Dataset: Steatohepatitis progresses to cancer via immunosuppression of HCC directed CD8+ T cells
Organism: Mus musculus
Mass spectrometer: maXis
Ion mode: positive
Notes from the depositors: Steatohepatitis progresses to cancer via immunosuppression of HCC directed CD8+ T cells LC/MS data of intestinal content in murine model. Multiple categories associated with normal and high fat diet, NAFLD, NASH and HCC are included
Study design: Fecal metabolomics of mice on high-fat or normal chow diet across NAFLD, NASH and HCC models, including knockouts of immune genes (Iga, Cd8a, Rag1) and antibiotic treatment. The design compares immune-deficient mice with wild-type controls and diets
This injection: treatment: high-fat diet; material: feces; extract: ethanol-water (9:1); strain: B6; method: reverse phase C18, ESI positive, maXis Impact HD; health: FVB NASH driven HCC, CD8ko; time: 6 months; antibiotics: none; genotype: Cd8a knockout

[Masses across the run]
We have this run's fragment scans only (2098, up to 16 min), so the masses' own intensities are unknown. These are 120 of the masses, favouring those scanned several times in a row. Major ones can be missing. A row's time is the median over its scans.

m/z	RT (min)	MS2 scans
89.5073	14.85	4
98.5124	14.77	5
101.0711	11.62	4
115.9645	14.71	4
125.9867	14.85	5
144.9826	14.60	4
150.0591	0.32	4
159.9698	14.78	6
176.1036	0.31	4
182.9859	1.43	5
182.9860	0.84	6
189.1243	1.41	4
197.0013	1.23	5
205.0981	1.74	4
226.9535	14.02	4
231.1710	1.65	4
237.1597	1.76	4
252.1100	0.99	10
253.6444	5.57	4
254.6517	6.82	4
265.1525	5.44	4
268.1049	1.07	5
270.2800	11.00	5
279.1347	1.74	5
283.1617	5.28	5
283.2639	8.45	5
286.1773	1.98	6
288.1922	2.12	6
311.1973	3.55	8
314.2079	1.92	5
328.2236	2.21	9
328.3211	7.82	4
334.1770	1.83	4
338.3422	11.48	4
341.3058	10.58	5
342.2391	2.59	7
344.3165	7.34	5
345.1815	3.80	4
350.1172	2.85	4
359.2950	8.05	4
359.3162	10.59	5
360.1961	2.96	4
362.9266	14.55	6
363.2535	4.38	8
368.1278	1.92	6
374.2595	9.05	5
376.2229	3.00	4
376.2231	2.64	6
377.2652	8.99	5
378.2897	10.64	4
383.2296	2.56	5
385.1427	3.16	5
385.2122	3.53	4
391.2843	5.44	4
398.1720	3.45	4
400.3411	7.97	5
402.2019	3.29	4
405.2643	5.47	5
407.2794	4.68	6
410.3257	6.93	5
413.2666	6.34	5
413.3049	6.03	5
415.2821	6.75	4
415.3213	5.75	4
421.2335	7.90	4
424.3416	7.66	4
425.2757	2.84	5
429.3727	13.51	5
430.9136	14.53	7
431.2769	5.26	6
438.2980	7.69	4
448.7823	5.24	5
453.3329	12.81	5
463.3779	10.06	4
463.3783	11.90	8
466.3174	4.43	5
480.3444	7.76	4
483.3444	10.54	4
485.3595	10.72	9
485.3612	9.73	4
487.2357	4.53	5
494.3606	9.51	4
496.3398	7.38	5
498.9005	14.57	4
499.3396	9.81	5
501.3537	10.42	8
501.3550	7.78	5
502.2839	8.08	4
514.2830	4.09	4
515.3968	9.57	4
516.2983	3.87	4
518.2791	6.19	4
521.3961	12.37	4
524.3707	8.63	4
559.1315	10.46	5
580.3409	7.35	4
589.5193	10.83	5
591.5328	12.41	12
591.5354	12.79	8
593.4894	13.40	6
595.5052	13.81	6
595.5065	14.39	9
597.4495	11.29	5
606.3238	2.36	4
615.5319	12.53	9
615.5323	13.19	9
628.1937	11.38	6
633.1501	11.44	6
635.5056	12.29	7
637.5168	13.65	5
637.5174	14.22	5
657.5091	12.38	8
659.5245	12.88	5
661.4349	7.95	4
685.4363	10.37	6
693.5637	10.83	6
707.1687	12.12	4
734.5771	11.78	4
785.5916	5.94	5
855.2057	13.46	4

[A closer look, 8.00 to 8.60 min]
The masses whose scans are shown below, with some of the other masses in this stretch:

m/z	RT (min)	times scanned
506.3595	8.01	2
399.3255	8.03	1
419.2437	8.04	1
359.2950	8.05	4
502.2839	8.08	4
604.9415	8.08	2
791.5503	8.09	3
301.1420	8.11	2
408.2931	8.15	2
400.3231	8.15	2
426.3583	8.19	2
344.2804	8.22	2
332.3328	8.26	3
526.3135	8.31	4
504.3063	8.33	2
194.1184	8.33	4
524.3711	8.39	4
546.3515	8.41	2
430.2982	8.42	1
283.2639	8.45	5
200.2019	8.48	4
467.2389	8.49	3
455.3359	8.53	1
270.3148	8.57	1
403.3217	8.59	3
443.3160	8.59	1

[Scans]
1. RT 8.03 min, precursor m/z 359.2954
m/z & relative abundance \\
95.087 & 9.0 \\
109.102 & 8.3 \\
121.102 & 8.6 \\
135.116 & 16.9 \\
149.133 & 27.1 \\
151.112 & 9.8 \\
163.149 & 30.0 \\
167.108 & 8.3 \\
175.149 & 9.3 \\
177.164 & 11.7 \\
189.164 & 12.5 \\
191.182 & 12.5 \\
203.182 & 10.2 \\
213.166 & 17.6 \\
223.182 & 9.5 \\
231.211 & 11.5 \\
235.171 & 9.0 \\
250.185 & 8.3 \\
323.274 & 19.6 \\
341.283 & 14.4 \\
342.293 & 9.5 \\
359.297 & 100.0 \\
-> Likely Lithocholic acid, CC(CCC(=O)O)C1CCC2C3CCC4CC(O)CCC4(C)C3CCC12C or a close isomer (C24H40O3, [M+H-H2O]+). Class: Steroids and steroid derivatives.
Peaks:
  95.087 = C7H11+
  109.102 = C8H13+
  121.102 = C9H13+
  135.116 = C10H15+
  149.133 = C11H17+
  151.112 = C10H15O+
  163.149 = C12H19+
  167.108 = C10H15O2+
  175.149 = C13H19+
  177.164 = C13H21+
  189.164 = C14H21+
  231.211 = C17H27+
  235.171 = C15H23O2+
  323.274 = C24H35+
  341.283 = C24H37O+
  359.297 = precursor
Candidates, with the chance of each:
  Lithocholic acid, CC(CCC(=O)O)C1CCC2C3CCC4CC(O)CCC4(C)C3CCC12C as [M+H-H2O]+, p=0.17
  CC(CCC(=O)O)C1CCC2C3CCC4CC(O)CCC4(C)C3CC(C)C12 as [M+H-H2O]+, p=0.06
  CC(CCC1CCC2C3CCC4CC(O)CCC4(C)C3CCC12C)C(=O)O as [M+H-H2O]+, p=0.06
  5beta-Chol-2-en-24-oic Acid, CC(CCC(=O)O)C1CCC2C3CCC4CC=CCC4(C)C3CCC12C as [M+H]+, p=0.05
  CC(CCC1CCC2C3C(O)CC4CCCCC4(C)C3CCC12C)C(=O)O as [M+H-H2O]+, p=0.04
  not listed, p=0.62

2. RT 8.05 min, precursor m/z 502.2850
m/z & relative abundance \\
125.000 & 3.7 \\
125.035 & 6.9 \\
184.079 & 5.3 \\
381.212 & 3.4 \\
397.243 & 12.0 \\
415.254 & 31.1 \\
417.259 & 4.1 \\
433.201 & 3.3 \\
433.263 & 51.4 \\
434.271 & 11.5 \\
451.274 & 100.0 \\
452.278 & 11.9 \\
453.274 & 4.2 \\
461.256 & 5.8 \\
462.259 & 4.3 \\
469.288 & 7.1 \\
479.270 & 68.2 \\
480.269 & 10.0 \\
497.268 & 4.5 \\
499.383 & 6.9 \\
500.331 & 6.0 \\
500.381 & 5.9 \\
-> Best ion formula, uncertain: C23H46NNaO7P+. This scan alone may not settle the call.

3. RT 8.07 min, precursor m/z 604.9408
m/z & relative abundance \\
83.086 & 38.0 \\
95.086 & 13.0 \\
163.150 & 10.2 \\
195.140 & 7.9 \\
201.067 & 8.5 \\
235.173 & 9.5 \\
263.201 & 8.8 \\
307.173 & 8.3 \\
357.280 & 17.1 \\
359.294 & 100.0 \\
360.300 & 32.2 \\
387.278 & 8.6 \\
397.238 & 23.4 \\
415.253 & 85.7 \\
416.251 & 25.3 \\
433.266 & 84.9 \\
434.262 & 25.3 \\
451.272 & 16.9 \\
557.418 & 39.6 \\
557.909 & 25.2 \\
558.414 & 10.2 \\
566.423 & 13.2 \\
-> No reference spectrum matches. Formula: undetermined. Low-mass fragments fit 95.086 C7H11+, 83.086 C6H11+.

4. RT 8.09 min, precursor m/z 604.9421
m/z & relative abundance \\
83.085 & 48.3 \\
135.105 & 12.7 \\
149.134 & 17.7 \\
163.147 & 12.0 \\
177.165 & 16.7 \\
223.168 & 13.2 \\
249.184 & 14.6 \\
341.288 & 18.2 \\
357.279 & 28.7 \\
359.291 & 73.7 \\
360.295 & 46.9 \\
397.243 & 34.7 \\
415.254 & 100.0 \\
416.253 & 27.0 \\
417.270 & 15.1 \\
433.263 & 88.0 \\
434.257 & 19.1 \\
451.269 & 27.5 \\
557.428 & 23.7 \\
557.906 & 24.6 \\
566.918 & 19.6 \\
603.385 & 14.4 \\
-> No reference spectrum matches. Formula: undetermined. Low-mass fragments fit 83.085 C6H11+.

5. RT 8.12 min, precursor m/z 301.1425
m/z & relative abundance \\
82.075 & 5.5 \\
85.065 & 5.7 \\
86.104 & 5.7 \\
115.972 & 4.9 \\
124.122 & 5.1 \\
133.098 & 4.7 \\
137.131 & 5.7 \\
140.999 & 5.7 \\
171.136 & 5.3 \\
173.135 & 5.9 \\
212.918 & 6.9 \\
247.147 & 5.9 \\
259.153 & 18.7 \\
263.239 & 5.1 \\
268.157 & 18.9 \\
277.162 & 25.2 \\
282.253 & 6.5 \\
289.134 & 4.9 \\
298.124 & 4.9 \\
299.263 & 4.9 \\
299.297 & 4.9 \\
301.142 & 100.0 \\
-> Best ion formula, uncertain: C16H22NaO4+. Another ion of the same compound would help confirm this.

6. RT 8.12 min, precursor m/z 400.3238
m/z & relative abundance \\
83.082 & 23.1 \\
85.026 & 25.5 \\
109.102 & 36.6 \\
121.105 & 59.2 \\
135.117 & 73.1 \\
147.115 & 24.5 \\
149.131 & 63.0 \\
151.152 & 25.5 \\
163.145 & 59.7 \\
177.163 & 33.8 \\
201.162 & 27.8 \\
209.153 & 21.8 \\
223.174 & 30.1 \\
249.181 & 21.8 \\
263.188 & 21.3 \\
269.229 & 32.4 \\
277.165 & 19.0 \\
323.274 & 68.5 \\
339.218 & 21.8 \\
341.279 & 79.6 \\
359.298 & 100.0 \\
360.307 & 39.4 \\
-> Best ion formula, uncertain: C26H42NO2+.

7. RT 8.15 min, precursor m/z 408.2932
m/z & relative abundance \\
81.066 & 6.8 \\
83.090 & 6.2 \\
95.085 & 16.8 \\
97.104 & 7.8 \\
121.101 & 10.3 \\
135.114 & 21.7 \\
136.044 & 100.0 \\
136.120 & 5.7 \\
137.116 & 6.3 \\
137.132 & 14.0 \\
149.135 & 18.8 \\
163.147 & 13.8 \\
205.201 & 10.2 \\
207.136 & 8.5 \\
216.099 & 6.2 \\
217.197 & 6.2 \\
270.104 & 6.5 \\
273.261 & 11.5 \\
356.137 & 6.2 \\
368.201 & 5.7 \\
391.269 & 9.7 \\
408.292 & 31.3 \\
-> Best ion formula, uncertain: C24H42NO2S+. This scan alone may not settle the call.
Peaks:
  95.085 = C7H11+
  121.101 = C9H13+
  136.044 = C4H10NO2S+
  137.132 = C10H17+
  163.147 = C12H19+
  207.136 = C13H19O2+
  273.261 = C17H37S+
  391.269 = C24H39O2S+
  408.292 = precursor
Candidates for C24H41NO2S [M+H]+, with the chance of each:
  COC(=O)C(CS)NCC=C(C)CCC=C(C)CCC=C(C)CCC=C(C)C, p=0.30
  COC(=O)C(N)CSCC=C(C)CCC=C(C)CCC=C(C)CCC=C(C)C, p=0.03
  not listed, p=0.67

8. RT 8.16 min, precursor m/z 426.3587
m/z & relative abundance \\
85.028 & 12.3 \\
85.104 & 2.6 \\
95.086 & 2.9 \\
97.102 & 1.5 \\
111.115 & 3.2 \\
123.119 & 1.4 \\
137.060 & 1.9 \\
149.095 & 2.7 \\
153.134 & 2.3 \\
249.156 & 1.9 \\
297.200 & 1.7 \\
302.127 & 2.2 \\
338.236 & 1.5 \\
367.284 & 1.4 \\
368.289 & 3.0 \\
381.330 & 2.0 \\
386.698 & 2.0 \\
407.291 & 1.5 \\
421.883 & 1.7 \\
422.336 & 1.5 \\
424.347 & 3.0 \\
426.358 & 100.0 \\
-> Best ion formula, uncertain: C25H48NO4+.

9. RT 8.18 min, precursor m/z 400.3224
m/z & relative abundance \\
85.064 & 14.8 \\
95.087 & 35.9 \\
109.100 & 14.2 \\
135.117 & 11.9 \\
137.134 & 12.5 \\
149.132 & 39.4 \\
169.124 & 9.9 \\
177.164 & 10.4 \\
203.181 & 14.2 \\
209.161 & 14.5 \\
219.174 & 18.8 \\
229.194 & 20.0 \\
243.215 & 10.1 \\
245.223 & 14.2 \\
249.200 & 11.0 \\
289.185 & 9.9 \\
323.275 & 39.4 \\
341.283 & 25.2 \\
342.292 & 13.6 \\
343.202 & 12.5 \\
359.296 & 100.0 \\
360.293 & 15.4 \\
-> Best ion formula, uncertain: C26H42NO2+. Another ion of the same compound would help confirm this.
Peaks:
  85.064 = C5H9O+
  95.087 = C7H11+
  109.100 = C8H13+
  135.117 = C10H15+
  137.134 = C10H17+
  149.132 = C11H17+
  169.124 = C10H17O2+
  177.164 = C13H21+
  203.181 = C15H23+
  219.174 = C15H23O+
  229.194 = C17H25+
  323.275 = C24H35+
  341.283 = C24H37O+
  359.296 = C24H39O2+
  360.293 = C23H38NO2+

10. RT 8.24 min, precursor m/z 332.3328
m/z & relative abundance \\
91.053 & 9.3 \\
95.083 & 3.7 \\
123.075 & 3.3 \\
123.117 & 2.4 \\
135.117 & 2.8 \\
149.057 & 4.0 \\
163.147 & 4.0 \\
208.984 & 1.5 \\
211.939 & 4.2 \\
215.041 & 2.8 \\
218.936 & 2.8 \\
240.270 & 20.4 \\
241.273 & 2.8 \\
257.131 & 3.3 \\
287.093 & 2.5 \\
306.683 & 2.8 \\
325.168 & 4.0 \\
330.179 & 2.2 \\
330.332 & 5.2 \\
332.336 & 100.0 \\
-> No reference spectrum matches. Candidate ion formulas, none certain: C23H42N+ 0.26.

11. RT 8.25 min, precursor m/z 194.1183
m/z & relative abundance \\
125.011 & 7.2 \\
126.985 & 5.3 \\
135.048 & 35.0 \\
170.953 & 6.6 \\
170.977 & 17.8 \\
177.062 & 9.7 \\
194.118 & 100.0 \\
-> Best ion formula, uncertain: C11H16NO2+. This scan alone may not settle the call.

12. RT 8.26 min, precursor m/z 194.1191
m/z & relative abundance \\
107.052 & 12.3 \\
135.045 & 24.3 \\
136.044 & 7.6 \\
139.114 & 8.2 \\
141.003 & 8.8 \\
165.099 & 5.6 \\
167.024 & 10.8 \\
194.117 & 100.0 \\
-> Best ion formula, uncertain: C11H16NO2+. This scan alone may not settle the call.

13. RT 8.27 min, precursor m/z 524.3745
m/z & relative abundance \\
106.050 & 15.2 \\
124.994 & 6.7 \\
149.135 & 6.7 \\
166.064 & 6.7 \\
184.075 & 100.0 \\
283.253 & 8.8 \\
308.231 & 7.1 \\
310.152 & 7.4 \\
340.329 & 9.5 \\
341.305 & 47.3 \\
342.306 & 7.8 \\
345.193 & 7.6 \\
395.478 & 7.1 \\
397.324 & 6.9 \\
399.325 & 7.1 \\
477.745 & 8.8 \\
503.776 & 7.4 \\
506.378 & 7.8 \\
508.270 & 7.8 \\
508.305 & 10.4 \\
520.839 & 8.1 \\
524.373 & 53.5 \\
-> The ion is C26H55NO7P+. This scan alone may not settle the call.
Peaks:
  106.050 = C3H8NO3+
  341.305 = C21H41O3+
  524.373 = precursor

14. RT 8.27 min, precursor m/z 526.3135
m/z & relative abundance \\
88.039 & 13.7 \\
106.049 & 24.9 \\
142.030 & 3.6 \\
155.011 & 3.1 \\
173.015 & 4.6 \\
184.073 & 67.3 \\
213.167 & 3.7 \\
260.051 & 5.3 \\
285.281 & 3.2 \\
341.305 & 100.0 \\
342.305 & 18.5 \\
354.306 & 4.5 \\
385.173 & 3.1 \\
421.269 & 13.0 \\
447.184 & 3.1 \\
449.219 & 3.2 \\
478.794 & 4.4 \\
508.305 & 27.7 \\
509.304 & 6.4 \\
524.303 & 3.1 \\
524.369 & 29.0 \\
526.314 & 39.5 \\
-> A weak lead: LPS 18:0, C24H48NO9P, [M+H]+.
Peaks:
  88.039 = C3H6NO2+
  106.049 = C3H8NO3+
  184.073 = C5H15NO4P+
  341.305 = C21H41O3+
  421.269 = C21H42O6P+
  508.305 = C24H47NO8P+
  526.314 = precursor

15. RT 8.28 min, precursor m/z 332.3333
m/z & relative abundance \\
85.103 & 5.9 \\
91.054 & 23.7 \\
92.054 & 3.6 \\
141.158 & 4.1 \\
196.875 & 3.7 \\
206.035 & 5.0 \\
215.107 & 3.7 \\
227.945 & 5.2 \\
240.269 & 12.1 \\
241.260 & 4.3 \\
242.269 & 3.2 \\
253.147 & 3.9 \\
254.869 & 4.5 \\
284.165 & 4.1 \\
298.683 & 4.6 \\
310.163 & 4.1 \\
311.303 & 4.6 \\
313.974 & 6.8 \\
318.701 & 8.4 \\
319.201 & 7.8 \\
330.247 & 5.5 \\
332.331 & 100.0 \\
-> Tentatively Benzyl-dimethyl-tetradecylammonium, CCCCCCCCCCCCCC[N+](C)(C)Cc1ccccc1 or a related isomer (C23H42N, [M]+).

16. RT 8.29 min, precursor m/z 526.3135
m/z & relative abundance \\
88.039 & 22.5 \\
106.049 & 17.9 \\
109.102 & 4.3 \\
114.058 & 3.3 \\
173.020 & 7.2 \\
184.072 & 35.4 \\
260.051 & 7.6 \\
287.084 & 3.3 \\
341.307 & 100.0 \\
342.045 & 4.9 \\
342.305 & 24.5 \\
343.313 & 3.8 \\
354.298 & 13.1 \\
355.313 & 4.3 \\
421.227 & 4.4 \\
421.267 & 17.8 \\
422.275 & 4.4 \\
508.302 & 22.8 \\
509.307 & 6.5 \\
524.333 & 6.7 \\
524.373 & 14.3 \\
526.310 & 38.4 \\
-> Likely the lipid LPS 18:0 (C24H48NO9P, [M+H]+).
Peaks:
  88.039 = C3H6NO2+
  106.049 = C3H8NO3+
  109.102 = C8H13+
  173.020 = C3H10O6P+
  184.072 = C5H15NO4P+
  341.307 = C21H41O3+
  354.298 = C21H40NO3+
  508.302 = C24H47NO8P+
  526.310 = precursor

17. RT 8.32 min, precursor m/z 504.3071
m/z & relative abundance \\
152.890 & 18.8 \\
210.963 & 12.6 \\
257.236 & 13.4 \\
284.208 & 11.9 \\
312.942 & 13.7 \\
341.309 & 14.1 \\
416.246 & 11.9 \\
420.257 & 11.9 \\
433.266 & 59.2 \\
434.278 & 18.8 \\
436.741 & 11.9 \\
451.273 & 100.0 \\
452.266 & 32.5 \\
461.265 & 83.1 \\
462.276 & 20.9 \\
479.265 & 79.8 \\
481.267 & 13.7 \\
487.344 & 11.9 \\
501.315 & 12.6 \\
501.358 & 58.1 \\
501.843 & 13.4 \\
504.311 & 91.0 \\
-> The ion is C23H48NNaO7P+. This scan alone may not settle the call.

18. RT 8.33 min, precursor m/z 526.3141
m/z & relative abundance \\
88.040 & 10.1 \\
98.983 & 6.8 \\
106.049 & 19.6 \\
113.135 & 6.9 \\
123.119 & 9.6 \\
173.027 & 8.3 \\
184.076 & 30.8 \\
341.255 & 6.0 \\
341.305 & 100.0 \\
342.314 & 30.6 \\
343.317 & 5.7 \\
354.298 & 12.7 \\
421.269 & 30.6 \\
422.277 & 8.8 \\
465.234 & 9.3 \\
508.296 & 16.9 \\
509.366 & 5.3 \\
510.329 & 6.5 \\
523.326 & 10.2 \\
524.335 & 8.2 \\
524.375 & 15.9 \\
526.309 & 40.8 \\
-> Likely the lipid LPS 18:0 (C24H48NO9P, [M+H]+).
Peaks:
  88.040 = C3H6NO2+
  98.983 = H4O4P+
  106.049 = C3H8NO3+
  184.076 = C12H10NO+
  341.305 = C21H41O3+
  354.298 = C21H40NO3+
  421.269 = C21H42O6P+
  526.309 = precursor

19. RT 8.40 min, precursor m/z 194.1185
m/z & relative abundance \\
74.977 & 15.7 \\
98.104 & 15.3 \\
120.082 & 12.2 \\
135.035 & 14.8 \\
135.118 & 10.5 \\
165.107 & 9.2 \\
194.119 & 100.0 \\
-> Best ion formula, uncertain: C11H16NO2+. This scan alone may not settle the call.

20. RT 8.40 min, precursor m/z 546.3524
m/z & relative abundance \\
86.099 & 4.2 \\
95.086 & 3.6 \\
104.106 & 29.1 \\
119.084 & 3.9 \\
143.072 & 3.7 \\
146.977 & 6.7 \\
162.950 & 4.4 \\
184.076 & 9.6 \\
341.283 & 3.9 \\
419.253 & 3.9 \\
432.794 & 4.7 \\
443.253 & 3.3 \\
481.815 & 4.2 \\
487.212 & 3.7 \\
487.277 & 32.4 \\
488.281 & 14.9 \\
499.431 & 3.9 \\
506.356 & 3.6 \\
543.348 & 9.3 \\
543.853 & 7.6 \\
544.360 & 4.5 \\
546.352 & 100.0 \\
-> A weak lead: LPC 18:0, C26H54NO7P, [M+Na]+.
Peaks:
  95.086 = C7H11+
  104.106 = C5H14NO+
  184.076 = C12H10NO+
  341.283 = C24H37O+
  443.253 = C21H41NaO6P+
  487.277 = C23H45NaO7P+
  546.352 = precursor

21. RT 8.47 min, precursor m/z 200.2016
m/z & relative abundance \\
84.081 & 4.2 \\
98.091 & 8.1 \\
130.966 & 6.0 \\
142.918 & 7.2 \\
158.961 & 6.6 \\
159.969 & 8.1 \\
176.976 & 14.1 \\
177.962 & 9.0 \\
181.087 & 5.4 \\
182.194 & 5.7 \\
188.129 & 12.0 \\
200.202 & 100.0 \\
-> Best ion formula, uncertain: C12H26NO+. This scan alone may not settle the call.

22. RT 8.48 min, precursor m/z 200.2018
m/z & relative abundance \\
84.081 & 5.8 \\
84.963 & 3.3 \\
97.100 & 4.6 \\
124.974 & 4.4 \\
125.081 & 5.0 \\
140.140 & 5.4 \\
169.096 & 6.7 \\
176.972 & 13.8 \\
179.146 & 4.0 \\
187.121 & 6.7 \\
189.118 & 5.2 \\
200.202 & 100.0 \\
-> Best ion formula, uncertain: C12H26NO+. This scan alone may not settle the call.

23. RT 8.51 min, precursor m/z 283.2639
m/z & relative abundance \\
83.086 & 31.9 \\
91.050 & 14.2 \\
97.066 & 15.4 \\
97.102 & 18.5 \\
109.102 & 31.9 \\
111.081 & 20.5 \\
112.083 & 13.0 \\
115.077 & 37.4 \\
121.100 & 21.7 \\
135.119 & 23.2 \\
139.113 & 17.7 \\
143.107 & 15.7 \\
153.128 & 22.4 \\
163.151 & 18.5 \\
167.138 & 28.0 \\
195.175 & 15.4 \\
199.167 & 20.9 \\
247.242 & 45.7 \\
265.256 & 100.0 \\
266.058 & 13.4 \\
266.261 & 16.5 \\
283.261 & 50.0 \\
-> The ion is C18H35O2+.

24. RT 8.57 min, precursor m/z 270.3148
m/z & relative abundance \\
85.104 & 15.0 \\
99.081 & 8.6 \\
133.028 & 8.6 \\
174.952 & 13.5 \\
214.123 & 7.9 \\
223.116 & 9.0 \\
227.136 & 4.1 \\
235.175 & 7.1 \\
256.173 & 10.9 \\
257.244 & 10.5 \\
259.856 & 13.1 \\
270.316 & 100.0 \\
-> Best ion formula, uncertain: C18H40N+. This scan alone may not settle the call.

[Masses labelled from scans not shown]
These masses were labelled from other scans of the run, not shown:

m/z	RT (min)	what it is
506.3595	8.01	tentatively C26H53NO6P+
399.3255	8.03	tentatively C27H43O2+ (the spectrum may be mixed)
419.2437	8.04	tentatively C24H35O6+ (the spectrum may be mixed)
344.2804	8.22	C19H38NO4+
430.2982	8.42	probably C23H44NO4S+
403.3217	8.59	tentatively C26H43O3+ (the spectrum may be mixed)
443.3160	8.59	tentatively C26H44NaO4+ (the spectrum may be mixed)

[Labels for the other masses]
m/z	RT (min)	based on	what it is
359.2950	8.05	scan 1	likely Lithocholic acid or an isomer, C24H40O3 [M+H-H2O]+
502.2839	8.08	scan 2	tentatively C23H46NNaO7P+
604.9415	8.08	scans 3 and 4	unknown
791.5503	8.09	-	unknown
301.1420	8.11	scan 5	tentatively C16H22NaO4+
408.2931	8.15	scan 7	tentatively C24H42NO2S+
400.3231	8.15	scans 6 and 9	tentatively C26H42NO2+
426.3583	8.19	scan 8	tentatively C25H48NO4+
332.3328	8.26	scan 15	tentatively Benzyl-dimethyl-tetradecylammonium or an isomer, C23H42N [M]+, usually a lab contaminant
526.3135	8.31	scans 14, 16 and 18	likely LPS 18:0, C24H48NO9P [M+H]+
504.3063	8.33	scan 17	probably C23H48NNaO7P+
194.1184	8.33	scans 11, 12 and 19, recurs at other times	tentatively C11H16NO2+ (perhaps background, or a peak's tail)
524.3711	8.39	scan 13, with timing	probably [M+H]+ of the molecule that gives 546.3515 (tentatively LPC 18:0)
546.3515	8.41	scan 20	tentatively LPC 18:0, C26H54NO7P [M+Na]+
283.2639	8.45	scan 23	probably C18H35O2+
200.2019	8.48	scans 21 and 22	tentatively C12H26NO+
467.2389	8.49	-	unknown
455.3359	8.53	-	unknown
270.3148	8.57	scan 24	tentatively C18H40N+

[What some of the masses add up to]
- At 8.41 min, 2 masses probably come from one molecule, tentatively LPC 18:0 (C26H54NO7P): 546.3515 [M+Na]+ and 524.3711 [M+H]+.